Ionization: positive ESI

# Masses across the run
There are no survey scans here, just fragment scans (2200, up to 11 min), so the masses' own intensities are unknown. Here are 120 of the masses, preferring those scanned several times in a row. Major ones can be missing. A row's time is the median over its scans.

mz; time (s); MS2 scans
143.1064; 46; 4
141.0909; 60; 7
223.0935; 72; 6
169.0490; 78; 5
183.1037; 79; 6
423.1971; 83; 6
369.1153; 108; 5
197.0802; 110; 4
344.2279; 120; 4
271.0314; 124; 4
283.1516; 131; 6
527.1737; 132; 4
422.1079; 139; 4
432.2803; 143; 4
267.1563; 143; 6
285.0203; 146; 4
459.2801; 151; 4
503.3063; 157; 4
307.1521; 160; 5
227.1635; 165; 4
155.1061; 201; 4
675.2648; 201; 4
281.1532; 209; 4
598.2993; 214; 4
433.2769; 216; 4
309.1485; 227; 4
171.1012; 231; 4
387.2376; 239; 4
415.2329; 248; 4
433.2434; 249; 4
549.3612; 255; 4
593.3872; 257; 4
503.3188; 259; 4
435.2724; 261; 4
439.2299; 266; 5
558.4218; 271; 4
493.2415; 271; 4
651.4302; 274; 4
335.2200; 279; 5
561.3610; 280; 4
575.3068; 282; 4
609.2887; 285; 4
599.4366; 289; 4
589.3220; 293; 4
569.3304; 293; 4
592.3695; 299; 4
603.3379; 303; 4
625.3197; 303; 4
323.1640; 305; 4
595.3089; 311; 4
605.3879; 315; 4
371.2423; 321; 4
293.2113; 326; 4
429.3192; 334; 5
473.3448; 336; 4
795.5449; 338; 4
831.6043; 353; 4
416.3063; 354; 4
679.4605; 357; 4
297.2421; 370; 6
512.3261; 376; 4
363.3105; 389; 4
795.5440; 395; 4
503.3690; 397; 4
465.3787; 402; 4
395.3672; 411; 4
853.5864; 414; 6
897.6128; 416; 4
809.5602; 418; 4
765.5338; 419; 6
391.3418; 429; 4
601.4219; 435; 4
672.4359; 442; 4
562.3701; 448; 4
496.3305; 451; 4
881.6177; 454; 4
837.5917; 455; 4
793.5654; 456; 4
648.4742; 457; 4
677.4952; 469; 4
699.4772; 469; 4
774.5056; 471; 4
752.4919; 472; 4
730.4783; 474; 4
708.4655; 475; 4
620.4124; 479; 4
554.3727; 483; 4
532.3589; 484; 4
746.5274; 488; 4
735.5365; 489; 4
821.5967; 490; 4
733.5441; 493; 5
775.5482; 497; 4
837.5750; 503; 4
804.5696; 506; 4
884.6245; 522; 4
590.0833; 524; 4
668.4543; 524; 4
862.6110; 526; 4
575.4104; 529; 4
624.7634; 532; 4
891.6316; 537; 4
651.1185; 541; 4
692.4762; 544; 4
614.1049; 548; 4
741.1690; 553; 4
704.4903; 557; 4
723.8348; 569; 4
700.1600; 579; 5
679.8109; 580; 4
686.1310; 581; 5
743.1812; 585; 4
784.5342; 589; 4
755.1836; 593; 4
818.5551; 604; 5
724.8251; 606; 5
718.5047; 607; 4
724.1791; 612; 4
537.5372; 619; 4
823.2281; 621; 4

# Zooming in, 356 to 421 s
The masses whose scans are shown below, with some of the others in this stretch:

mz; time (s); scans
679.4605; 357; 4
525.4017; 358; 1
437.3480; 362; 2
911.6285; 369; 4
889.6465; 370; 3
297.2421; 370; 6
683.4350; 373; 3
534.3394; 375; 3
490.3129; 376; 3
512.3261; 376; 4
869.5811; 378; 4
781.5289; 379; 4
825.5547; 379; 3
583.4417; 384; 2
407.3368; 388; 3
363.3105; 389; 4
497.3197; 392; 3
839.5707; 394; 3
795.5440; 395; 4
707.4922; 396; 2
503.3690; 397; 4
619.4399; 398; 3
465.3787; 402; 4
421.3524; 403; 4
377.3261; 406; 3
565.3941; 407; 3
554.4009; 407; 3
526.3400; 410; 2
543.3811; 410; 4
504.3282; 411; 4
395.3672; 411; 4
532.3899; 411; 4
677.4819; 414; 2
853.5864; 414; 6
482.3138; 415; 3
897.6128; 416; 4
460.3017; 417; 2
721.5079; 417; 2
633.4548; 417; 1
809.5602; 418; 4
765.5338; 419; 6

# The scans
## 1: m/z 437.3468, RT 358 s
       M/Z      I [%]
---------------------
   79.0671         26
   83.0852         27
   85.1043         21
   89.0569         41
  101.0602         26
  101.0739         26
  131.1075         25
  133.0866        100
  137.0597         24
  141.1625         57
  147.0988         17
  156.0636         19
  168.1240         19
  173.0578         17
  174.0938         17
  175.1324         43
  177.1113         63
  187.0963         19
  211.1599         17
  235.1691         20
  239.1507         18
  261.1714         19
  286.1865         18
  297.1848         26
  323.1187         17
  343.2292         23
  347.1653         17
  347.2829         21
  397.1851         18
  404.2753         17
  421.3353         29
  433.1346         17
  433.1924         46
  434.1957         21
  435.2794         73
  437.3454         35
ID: Tentative composition C23H49O7+. Some main peaks are unassigned, so the spectrum may be mixed.

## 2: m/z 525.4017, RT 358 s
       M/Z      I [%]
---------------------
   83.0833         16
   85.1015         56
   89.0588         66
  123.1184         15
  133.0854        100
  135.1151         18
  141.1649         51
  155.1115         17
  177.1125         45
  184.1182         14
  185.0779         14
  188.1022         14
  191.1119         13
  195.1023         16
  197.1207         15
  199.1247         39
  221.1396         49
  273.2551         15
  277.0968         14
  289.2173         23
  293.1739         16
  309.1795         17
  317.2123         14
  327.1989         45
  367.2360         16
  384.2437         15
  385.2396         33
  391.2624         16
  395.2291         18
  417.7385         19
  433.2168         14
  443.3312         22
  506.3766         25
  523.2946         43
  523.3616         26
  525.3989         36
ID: Low-mass fragments fit 133.0854 C6H13O3+, 89.0588 C4H9O2+, 85.1015 C6H13+. Often a marker: 133.0854 (polyethylene glycol unit), 89.0588 (polyethylene glycol unit); isomers are possible. Formula: undetermined. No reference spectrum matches.

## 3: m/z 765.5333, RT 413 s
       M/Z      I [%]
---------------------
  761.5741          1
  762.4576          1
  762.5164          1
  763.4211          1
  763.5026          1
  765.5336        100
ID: Tentative composition C38H78NaO13+. Another ion of the same compound would help confirm this.

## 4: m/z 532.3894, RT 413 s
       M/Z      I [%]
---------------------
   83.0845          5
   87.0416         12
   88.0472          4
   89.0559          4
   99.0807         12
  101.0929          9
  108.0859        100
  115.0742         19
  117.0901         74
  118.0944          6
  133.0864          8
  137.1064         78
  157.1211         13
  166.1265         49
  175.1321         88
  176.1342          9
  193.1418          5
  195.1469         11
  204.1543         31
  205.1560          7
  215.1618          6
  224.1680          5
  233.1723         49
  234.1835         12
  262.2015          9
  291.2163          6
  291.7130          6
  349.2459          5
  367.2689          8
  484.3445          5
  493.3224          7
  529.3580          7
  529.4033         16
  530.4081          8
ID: Low-mass fragments fit 137.1064 C8H13N2+, 99.0807 C6H11O+. Formula: undetermined. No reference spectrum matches.

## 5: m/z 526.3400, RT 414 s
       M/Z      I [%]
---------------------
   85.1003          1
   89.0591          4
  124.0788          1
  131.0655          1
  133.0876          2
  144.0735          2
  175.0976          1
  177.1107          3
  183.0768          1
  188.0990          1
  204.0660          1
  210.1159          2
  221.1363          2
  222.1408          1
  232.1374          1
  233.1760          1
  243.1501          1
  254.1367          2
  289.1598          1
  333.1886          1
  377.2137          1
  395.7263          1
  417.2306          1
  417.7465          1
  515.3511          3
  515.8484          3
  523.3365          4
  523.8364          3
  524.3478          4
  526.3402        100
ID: Low-mass fragments fit 89.0591 C4H9O2+, 85.1003 C6H13+. Often a marker: 89.0591 (polyethylene glycol unit); isomers are possible. Formula: undetermined. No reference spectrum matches.

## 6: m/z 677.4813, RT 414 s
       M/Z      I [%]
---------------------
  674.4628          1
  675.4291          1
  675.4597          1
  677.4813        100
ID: Tentative composition C34H70NaO11+. Another ion of the same compound would help confirm this.

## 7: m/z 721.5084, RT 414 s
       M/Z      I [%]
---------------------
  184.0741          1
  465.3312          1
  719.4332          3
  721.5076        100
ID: Tentative composition C36H74NaO12+. Another ion of the same compound would help confirm this.

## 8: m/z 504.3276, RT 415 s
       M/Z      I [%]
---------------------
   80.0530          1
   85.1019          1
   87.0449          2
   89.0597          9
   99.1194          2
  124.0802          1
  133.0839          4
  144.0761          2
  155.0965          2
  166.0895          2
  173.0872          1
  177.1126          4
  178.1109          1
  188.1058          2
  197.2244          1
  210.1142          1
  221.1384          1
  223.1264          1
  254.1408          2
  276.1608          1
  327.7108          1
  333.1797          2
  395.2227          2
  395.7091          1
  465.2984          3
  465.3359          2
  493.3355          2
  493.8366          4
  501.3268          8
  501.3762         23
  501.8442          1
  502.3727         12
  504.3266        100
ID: Low-mass fragments fit 144.0761 C5H10N3O2+, 89.0597 C4H9O2+. Often a marker: 89.0597 (polyethylene glycol unit); isomers are possible. Formula: undetermined. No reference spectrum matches.

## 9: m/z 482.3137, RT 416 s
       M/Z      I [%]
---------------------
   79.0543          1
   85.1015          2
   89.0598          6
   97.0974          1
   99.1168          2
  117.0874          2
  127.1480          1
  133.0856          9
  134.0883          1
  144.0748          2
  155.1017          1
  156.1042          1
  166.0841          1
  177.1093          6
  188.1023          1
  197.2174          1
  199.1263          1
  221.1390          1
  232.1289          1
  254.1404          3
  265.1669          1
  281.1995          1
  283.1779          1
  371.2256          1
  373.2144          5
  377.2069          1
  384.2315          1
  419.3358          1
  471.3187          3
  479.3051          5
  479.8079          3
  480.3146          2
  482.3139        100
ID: Low-mass fragments fit 133.0856 C6H13O3+, 127.1480 C9H19+, 99.1168 C7H15+, 89.0598 C4H9O2+, 85.1015 C6H13+, 79.0543 C6H7+. Often a marker: 133.0856 (polyethylene glycol unit), 89.0598 (polyethylene glycol unit); isomers are possible. Formula: undetermined. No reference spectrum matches.

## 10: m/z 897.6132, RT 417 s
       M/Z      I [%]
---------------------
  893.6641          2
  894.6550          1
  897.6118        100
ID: Tentative composition C44H90NaO16+. Another ion of the same compound would help confirm this.

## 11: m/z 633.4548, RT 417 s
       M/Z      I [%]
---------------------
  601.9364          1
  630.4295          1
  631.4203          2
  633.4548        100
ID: The ion is C32H66NaO10+. Another ion of the same compound would help confirm this.

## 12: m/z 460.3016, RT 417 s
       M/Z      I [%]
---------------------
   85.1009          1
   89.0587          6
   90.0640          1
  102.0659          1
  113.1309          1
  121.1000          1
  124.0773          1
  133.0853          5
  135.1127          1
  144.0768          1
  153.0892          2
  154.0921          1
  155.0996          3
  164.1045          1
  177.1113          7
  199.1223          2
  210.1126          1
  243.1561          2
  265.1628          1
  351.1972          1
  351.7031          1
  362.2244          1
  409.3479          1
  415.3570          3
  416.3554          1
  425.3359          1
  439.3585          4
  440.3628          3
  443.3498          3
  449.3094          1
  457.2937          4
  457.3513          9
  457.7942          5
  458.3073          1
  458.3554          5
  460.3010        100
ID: Low-mass fragments fit 133.0853 C6H13O3+, 121.1000 C9H13+, 102.0659 C3H8N3O+, 89.0587 C4H9O2+, 85.1009 C6H13+. Often a marker: 133.0853 (polyethylene glycol unit), 89.0587 (polyethylene glycol unit); isomers are possible. Formula: undetermined. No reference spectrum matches.

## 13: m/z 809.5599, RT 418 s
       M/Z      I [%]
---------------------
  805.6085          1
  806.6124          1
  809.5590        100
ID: Tentative composition C40H82NaO14+. Another ion of the same compound would help confirm this.

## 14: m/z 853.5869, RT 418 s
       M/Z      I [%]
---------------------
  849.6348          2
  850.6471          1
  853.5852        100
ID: Tentative composition C42H86NaO15+. Another ion of the same compound would help confirm this.

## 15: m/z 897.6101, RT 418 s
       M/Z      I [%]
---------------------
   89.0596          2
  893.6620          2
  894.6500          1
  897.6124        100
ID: Tentative composition C44H90NaO16+. Another ion of the same compound would help confirm this.

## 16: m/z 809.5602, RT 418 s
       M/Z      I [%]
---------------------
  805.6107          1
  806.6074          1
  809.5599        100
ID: Tentative composition C40H82NaO14+. Another ion of the same compound would help confirm this.

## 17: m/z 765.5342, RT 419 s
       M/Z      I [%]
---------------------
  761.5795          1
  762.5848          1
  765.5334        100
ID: Tentative composition C38H78NaO13+. Another ion of the same compound would help confirm this.

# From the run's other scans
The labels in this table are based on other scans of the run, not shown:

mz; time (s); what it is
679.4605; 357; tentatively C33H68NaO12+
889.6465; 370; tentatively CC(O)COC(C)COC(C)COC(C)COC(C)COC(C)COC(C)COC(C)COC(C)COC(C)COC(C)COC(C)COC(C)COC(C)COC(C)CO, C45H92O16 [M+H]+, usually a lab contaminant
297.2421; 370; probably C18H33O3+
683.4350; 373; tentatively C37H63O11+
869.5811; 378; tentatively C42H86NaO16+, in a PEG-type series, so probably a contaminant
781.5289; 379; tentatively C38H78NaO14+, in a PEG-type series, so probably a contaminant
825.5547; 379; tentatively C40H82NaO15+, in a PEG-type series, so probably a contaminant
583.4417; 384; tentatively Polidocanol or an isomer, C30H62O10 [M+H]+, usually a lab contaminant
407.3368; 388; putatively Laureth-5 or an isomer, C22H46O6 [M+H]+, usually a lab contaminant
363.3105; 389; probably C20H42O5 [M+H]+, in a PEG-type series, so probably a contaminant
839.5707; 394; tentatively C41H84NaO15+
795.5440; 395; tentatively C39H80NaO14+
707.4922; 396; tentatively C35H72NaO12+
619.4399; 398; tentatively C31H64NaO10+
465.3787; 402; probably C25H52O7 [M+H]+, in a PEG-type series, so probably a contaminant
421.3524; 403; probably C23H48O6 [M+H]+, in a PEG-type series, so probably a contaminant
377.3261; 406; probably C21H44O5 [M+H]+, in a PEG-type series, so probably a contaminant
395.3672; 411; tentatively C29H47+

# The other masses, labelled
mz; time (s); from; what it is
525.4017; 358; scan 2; not assigned
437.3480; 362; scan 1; tentatively C23H49O7+ (the spectrum may be mixed)
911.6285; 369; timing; probably [M+Na]+ of the molecule that gives 889.6465 (C45H92O16), usually a lab contaminant
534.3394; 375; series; probably an ethoxylated polymer, in a series 44.026 Da apart in neutral mass
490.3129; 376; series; probably an ethoxylated polymer, in a series 44.026 Da apart in neutral mass
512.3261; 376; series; probably an ethoxylated polymer, in a series 44.026 Da apart in neutral mass
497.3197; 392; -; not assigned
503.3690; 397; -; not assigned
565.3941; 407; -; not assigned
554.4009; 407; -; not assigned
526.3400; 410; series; probably an ethoxylated polymer, in a series 44.026 Da apart in neutral mass
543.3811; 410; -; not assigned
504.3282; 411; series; probably an ethoxylated polymer, in a series 44.026 Da apart in neutral mass
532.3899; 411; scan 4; not assigned
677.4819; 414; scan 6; tentatively C34H70NaO11+, in a PEG-type series, so probably a contaminant
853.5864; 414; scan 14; tentatively C42H86NaO15+, in a PEG-type series, so probably a contaminant
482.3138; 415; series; probably an ethoxylated polymer, in a series 44.026 Da apart in neutral mass
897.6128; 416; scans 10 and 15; tentatively C44H90NaO16+, in a PEG-type series, so probably a contaminant
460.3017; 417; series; probably an ethoxylated polymer, in a series 44.026 Da apart in neutral mass
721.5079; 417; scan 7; tentatively C36H74NaO12+, in a PEG-type series, so probably a contaminant
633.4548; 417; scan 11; probably C32H66NaO10+, in a PEG-type series, so probably a contaminant
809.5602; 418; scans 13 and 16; tentatively C40H82NaO14+, in a PEG-type series, so probably a contaminant
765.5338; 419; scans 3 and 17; tentatively C38H78NaO13+, in a PEG-type series, so probably a contaminant

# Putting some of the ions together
- At 370 s, 2 masses probably come from one molecule, tentatively CC(O)COC(C)COC(C)COC(C)COC(C)COC(C)COC(C)COC(C)COC(C)COC(C)COC(C)COC(C)COC(C)COC(C)COC(C)CO (C45H92O16), usually a lab contaminant: 889.6465 [M+H]+ and 911.6285 [M+Na]+.